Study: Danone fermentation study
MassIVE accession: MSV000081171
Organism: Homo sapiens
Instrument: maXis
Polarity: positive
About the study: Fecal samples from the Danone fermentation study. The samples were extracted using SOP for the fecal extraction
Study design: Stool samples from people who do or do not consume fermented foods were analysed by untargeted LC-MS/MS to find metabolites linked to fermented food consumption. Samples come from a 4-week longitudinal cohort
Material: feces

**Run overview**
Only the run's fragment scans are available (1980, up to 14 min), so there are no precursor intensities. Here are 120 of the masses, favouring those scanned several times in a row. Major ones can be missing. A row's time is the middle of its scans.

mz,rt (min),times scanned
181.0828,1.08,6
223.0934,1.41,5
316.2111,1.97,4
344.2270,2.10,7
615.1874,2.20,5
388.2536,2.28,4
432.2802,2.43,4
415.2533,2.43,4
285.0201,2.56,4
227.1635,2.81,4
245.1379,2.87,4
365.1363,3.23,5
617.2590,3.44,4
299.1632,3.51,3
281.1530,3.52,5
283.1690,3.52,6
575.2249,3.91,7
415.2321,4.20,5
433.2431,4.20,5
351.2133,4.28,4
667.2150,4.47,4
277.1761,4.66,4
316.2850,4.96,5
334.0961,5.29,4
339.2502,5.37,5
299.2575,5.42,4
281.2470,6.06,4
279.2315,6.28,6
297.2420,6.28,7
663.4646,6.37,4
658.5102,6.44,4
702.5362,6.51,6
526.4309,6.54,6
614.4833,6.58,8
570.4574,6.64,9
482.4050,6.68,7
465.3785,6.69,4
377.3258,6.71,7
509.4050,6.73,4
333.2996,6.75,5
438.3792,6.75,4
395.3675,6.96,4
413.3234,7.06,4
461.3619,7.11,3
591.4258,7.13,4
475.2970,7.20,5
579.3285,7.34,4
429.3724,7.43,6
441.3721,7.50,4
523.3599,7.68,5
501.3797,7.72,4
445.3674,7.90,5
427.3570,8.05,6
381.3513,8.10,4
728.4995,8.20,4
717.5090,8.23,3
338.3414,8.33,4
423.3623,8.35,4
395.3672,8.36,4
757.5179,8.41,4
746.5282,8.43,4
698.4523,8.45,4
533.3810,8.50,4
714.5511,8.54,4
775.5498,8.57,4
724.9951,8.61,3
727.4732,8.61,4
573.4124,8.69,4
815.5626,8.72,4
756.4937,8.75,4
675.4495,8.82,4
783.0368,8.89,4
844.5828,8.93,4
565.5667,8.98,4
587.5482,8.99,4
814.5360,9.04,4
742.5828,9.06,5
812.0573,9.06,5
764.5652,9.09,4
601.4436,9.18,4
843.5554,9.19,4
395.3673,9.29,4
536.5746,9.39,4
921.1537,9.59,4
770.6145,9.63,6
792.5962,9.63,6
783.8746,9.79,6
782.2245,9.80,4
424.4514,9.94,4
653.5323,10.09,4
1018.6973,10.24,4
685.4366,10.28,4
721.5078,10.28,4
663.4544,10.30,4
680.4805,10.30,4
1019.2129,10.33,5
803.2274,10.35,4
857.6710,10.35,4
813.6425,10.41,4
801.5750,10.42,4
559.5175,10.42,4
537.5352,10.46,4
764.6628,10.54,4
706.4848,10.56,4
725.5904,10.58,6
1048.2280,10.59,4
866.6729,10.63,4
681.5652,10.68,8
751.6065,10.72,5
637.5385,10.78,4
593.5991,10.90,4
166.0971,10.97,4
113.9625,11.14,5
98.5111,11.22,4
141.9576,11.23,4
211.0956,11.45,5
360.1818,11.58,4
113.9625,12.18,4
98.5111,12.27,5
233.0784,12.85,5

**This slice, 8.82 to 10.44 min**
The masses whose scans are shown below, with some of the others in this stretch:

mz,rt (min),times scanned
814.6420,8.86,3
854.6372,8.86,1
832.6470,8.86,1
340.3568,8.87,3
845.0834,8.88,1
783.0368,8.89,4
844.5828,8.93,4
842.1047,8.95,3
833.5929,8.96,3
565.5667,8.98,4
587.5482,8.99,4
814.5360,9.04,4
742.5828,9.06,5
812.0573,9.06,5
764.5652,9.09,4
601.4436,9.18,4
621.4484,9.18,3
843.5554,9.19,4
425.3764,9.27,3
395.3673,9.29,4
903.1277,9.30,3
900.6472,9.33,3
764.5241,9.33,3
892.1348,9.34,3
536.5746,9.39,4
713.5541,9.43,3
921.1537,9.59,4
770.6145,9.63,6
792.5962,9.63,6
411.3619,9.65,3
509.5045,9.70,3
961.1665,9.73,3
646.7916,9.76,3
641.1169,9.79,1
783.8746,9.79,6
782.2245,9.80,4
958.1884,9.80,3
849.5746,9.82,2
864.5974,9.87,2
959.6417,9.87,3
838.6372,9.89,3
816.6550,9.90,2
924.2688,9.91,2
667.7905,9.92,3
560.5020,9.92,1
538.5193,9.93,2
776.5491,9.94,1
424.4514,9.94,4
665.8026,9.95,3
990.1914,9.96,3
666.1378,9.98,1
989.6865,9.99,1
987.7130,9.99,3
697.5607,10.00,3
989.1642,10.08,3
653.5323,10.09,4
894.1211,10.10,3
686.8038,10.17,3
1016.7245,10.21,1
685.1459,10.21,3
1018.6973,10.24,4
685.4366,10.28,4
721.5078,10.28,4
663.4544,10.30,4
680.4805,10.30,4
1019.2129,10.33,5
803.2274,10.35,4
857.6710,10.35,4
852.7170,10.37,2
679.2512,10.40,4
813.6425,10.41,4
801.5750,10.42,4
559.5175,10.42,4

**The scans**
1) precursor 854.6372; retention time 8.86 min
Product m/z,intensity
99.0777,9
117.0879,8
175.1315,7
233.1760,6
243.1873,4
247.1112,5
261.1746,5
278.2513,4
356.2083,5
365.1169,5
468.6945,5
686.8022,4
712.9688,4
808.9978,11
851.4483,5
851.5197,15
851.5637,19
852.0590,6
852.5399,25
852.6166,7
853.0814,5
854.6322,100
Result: Tentative composition C46H89NNaO11+. Another ion of the same compound would help confirm this.

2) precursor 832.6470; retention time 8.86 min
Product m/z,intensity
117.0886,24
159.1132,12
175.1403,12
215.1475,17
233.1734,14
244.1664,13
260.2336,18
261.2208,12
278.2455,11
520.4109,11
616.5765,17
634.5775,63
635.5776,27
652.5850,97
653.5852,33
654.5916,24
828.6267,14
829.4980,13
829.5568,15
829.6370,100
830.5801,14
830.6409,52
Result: Tentative composition C46H90NO11+. A better scan would help confirm this.

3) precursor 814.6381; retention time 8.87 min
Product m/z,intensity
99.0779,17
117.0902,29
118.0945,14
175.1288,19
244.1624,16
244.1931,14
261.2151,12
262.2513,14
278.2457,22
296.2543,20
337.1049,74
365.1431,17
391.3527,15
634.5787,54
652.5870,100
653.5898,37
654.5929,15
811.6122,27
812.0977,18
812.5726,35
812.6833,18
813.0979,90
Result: A weak lead: HexCer 40:2;O4, C46H87NO10, [M+H]+.

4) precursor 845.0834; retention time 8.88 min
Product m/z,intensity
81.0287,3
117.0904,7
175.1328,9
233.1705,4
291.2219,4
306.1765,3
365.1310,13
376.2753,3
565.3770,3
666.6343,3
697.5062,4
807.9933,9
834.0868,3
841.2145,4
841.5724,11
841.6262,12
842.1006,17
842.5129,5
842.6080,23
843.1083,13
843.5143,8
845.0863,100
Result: No confident formula. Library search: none.

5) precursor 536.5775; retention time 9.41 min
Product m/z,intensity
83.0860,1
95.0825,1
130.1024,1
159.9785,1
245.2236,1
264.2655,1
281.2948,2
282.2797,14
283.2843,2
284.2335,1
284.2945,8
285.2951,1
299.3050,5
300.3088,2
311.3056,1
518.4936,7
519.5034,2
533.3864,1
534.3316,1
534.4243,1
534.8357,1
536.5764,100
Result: Tentative composition C36H74NO+.

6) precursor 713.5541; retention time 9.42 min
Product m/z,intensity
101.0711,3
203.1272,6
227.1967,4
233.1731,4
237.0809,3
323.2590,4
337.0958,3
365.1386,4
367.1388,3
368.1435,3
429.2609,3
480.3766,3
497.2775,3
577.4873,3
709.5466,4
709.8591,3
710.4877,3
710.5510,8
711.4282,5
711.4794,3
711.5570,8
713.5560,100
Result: Tentative composition C44H74NO6+. What was isolated is the M+1 isotope of that ion.

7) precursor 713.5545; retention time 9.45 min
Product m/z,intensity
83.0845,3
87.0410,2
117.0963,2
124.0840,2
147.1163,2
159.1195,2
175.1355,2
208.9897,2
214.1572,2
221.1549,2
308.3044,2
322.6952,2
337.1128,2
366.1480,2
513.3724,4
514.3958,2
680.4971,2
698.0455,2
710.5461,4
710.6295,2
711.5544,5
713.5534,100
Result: Small ions: 147.1163 C11H15+, 83.0845 C6H11+. No confident formula. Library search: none.

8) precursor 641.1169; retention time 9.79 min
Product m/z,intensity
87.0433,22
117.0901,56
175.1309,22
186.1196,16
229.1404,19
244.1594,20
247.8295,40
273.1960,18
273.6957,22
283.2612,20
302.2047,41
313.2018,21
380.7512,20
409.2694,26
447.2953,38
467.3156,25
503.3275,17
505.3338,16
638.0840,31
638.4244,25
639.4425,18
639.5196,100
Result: Tentative composition C30H25O16+. A better scan would help confirm this. Much of the strong signal is not assigned to this ion.

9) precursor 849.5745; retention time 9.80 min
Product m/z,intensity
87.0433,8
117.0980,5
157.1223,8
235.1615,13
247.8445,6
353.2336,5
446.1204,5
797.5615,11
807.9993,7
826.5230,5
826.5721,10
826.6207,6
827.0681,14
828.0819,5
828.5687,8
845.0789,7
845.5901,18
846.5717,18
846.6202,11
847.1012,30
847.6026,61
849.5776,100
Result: Small ions: 157.1223 C9H17O2+, 87.0433 C4H7O2+. No confident formula. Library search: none.

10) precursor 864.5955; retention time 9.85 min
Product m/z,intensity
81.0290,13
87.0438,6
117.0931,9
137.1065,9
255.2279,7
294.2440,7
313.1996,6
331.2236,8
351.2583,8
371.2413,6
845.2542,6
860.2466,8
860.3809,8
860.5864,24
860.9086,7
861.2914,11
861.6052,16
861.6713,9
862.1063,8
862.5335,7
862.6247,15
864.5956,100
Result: Small ions: 137.1065 C8H13N2+, 87.0438 C4H7O2+. No confident formula. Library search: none.

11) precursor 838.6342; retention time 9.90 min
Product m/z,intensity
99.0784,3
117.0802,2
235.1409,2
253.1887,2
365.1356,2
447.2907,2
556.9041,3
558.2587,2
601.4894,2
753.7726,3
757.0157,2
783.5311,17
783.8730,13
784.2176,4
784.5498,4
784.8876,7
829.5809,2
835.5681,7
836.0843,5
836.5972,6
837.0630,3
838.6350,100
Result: Composition C46H89NNaO10+; not identified further. Another ion of the same compound would help confirm this.

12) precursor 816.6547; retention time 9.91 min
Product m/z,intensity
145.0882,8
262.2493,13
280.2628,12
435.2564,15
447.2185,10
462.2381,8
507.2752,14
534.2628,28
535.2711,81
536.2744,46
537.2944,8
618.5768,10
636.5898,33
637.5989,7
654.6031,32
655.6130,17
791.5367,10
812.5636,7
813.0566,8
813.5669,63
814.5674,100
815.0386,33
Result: Composition C46H90NO10+; not identified further. Much of the strong signal is not assigned to this ion.

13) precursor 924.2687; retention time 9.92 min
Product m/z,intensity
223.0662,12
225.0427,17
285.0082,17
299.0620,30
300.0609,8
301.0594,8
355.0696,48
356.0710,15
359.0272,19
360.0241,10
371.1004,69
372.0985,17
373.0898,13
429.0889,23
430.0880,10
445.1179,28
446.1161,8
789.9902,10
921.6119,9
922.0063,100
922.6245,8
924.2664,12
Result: Reads as siloxane background ion. Estimated probability 0.95.

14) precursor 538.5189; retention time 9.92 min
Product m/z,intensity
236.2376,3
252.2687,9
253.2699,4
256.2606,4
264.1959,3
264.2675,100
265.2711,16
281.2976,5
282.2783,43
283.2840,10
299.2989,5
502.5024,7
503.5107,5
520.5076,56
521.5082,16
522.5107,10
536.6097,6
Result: [M+H]+ of Cer 18:1;O2/16:0, C34H67NO3 (rule-based lipid annotation). Double-bond positions are not determined.
Assigned peaks: 520.5076 = C34H66NO2+ loss of H2O; 282.2783 = C18H36NO+; 264.2675 = C18H34N+; 252.2687 = C17H34N+

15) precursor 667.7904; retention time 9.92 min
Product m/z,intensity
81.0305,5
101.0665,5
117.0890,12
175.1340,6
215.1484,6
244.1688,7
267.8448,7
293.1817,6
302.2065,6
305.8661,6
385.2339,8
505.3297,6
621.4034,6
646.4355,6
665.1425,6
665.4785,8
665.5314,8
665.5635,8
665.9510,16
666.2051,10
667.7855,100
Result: Reads as inorganic or metal-containing ion. A better scan would help confirm this. Estimated probability 0.78.

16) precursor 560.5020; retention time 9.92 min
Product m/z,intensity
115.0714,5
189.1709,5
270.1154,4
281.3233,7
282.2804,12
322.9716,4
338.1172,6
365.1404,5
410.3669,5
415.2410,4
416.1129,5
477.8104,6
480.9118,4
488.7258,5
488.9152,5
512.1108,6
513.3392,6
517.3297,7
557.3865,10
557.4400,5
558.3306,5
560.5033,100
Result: Appears at about the same time as scan 14, and together they fit one molecule, C34H67NO3, as [M+H]+ there and [M+Na]+ here. From this scan alone: Tentative composition C36H66NO3+. A better scan would help confirm this.

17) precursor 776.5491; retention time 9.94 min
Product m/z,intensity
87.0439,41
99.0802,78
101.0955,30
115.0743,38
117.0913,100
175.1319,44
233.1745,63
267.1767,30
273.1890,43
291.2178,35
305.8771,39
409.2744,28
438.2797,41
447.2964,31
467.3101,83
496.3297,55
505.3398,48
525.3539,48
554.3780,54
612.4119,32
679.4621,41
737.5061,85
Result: Small ions: 117.0913 C6H13O2+, 87.0439 C4H7O2+. No confident formula. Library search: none.

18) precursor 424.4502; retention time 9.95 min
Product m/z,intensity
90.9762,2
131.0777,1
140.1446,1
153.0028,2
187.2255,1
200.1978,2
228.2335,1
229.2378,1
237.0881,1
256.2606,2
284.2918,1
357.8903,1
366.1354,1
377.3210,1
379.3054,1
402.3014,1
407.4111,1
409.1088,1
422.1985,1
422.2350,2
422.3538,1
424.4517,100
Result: Tentative composition C28H58NO+. A better scan would help confirm this.

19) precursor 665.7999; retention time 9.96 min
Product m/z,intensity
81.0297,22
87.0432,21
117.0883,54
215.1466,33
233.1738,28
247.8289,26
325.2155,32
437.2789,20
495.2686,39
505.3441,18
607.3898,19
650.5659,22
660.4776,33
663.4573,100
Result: Reads as inorganic or metal-containing ion. A better scan would help confirm this. Estimated probability 0.72.

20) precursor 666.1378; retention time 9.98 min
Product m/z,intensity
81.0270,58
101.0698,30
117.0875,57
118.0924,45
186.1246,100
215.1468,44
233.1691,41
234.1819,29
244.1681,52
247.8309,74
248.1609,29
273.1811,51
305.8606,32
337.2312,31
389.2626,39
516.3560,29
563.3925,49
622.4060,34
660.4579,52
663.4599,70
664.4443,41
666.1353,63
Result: Reads as inorganic or metal-containing ion. A better scan would help confirm this. Estimated probability 0.76.

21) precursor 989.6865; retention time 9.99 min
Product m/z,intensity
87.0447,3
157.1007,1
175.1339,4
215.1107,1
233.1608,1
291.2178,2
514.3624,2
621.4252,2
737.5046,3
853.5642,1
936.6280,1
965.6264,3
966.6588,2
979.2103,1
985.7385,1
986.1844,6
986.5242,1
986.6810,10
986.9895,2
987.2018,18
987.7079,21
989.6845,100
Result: Small ions: 157.1007 C12H13+, 87.0447 C4H7O2+. No confident formula. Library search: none.

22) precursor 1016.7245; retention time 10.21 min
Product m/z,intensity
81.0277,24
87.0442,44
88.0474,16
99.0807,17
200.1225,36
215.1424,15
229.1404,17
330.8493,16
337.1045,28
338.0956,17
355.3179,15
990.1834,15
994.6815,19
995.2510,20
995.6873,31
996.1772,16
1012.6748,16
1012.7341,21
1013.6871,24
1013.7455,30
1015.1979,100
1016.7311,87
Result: Small ions: 99.0807 C6H11O+, 87.0442 C4H7O2+. No confident formula. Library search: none.

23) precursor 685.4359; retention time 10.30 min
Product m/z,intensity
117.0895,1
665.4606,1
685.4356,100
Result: Tentative composition C42H63NaO4P+. Another ion of the same compound would help confirm this.

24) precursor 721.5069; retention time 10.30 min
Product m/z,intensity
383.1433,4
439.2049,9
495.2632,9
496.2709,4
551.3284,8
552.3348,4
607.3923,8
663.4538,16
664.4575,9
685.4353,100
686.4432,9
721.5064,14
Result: Tentative composition C44H70N2O4P+. Another ion of the same compound would help confirm this. Much of the strong signal is not assigned to this ion.

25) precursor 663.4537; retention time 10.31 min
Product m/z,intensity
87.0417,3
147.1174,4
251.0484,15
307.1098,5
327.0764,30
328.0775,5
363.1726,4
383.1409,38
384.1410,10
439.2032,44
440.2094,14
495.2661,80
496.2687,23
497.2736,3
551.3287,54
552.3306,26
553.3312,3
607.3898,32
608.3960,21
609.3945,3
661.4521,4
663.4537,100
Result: [M+H]+ of Tris(2,4-di-tert-butylphenyl)phosphate (C42H63O4P); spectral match. CC(C)(C)c1ccc(OP(=O)(Oc2ccc(C(C)(C)C)cc2C(C)(C)C)Oc2ccc(C(C)(C)C)cc2C(C)(C)C)c(C(C)(C)C)c1. (Organic acids and derivatives / Organic phosphoric acids and derivatives).
Assigned peaks: 663.4537 = precursor; 608.3960 = C38H57O4P+•; 607.3898 = C38H56O4P+ loss of C4H8; 551.3287 = C34H48O4P+; 495.2661 = C30H40O4P+; 439.2032 = C26H32O4P+; 383.1409 = C22H24O4P+; 327.0764 = C18H16O4P+

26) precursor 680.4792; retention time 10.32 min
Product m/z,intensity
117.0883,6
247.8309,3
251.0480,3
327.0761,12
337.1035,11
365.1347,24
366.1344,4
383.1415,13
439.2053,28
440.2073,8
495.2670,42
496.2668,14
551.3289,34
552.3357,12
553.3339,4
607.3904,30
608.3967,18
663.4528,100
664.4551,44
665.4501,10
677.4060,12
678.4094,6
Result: Comes out with scan 25, and the two masses fit one molecule, C42H63O4P, as [M+H]+ there and [M+NH4]+ here. Likely Tris(2,4-di-tert-butylphenyl)phosphate, CC(C)(C)c1ccc(OP(=O)(Oc2ccc(C(C)(C)C)cc2C(C)(C)C)Oc2ccc(C(C)(C)C)cc2C(C)(C)C)c(C(C)(C)C)c1 (C42H63O4P, [M+NH4]+). Estimated probability 0.77. Class: Organic phosphoric acids and derivatives.
Chance of each structure for C42H63O4P [M+NH4]+: Tris(2,4-di-tert-butylphenyl)phosphate, CC(C)(C)c1ccc(OP(=O)(Oc2ccc(C(C)(C)C)cc2C(C)(C)C)Oc2ccc(C(C)(C)C)cc2C(C)(C)C)c(C(C)(C)C)c1: 0.77; other: 0.23
Assigned peaks: 663.4528 = C42H64O4P+ loss of NH3; 608.3967 = C38H57O4P+•; 607.3904 = C38H56O4P+ loss of C4H11N; 552.3357 = C34H49O4P+•; 551.3289 = C34H48O4P+; 495.2670 = C30H40O4P+; 439.2053 = C26H32O4P+; 383.1415 = C22H24O4P+; 327.0761 = C18H16O4P+

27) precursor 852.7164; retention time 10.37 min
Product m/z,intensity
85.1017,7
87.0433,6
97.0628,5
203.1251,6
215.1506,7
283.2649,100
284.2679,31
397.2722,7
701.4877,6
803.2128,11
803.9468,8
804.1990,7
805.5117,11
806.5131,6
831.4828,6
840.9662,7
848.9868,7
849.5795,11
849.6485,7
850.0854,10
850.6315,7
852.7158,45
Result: Small ions: 87.0433 C4H7O2+, 85.1017 C6H13+. No confident formula. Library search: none.

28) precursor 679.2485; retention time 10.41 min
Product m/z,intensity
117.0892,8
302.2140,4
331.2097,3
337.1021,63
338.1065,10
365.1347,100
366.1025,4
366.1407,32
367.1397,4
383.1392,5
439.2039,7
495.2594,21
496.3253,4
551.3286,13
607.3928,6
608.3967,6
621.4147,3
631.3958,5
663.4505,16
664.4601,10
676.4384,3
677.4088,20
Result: Tentative composition C35H35N8O5S+. A better scan would help confirm this. Estimated probability 0.71.
Chance of each structure for C35H34N8O5S [M+H]+: [C-]#[N+]C(=Cc1cc2c(s1)-c1ccc(N(C)CCOC(=O)NCc3ccc(COc4nc(N)nc5nc[nH]c45)cc3)cc1C2(C)C)C(=O)OC: 0.13; COC(=O)C(C#N)=Cc1cc2c(s1)-c1ccc(N(C)CCOC(=O)NCc3ccc(COc4nc(N)nc5nc[nH]c45)cc3)cc1C2(C)C: 0.08; other: 0.79

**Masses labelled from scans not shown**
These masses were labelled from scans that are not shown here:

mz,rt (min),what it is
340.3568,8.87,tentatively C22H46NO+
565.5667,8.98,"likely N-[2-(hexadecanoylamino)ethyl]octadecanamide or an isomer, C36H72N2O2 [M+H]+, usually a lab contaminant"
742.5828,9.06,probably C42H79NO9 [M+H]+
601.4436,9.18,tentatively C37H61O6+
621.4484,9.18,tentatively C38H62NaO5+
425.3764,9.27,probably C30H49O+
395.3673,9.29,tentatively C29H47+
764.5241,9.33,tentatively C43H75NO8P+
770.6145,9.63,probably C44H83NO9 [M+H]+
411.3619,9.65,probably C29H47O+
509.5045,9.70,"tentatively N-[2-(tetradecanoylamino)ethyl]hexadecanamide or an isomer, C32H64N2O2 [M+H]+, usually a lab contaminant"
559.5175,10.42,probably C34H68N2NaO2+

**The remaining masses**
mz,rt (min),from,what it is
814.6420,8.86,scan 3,"tentatively HexCer 40:2;O4, C46H87NO10 [M+H]+"
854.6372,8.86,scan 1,tentatively C46H89NNaO11+
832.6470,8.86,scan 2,tentatively C46H90NO11+
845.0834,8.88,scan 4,unknown
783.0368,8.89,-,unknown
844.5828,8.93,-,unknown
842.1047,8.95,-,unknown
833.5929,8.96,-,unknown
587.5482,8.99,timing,"probably [M+Na]+ of the molecule that gives 565.5667 (likely N-[2-(hexadecanoylamino)ethyl]octadecanamide or an isomer), usually a lab contaminant"
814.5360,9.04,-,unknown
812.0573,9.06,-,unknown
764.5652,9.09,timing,probably [M+Na]+ of the molecule that gives 742.5828 (C42H79NO9)
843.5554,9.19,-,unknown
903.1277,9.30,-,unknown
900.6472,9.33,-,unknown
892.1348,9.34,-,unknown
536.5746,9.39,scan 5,tentatively C36H74NO+
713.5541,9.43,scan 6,perhaps an isotope peak of C44H74NO6+
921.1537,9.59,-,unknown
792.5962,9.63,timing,probably [M+Na]+ of the molecule that gives 770.6145 (C44H83NO9)
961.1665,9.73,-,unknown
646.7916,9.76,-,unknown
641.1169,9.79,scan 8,tentatively C30H25O16+ (the spectrum may be mixed)
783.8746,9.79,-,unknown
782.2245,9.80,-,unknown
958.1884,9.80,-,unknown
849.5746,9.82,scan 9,unknown
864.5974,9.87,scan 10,unknown
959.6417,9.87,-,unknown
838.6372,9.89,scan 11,probably C46H89NNaO10+
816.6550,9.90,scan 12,probably C46H90NO10+ (the spectrum may be mixed)
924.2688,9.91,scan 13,probably a siloxane background ion
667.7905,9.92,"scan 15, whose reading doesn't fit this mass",unknown
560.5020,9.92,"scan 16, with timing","tentatively C36H66NO3+, though it may just be [M+Na]+ of the molecule that gives 538.5193 (Cer 18:1;O2/16:0)"
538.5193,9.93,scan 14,"Cer 18:1;O2/16:0, C34H67NO3 [M+H]+"
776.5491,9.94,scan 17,unknown
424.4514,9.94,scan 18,tentatively C28H58NO+
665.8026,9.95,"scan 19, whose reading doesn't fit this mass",unknown
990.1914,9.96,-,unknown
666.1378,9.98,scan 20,probably an inorganic or metal-containing ion
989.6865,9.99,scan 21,unknown
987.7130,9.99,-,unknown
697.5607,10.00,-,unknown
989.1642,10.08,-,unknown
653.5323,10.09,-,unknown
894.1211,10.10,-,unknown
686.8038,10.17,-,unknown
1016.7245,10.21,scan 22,unknown
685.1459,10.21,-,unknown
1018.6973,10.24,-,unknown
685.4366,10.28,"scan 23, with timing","probably [M+Na]+ of the molecule that gives 663.4544 (putatively Tris(2,4-di-tert-butylphenyl)phosphate), usually a lab contaminant"
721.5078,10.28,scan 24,tentatively C44H70N2O4P+ (the spectrum may be mixed)
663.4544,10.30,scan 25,"putatively Tris(2,4-di-tert-butylphenyl)phosphate, C42H63O4P [M+H]+, usually a lab contaminant"
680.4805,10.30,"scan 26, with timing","probably [M+NH4]+ of the molecule that gives 663.4544 (putatively Tris(2,4-di-tert-butylphenyl)phosphate), usually a lab contaminant"
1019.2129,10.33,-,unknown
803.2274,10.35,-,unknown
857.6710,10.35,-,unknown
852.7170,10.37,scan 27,unknown
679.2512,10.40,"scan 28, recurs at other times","tentatively C35H35N8O5S+ (perhaps background, or a peak's tail)"
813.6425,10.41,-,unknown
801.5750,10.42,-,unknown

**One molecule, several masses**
- At 8.98 min, 2 masses probably come from one molecule, likely N-[2-(hexadecanoylamino)ethyl]octadecanamide or an isomer (C36H72N2O2), usually a lab contaminant: 565.5667 [M+H]+ and 587.5482 [M+Na]+.
- At 9.06 min, 2 masses probably come from one molecule, C42H79NO9: 742.5828 [M+H]+ and 764.5652 [M+Na]+.
- At 9.63 min, 2 masses probably come from one molecule, C44H83NO9: 770.6145 [M+H]+ and 792.5962 [M+Na]+.
- At 10.30 min, 3 masses probably come from one molecule, putatively Tris(2,4-di-tert-butylphenyl)phosphate (C42H63O4P), usually a lab contaminant: 663.4544 [M+H]+, 685.4366 [M+Na]+ and 680.4805 [M+NH4]+.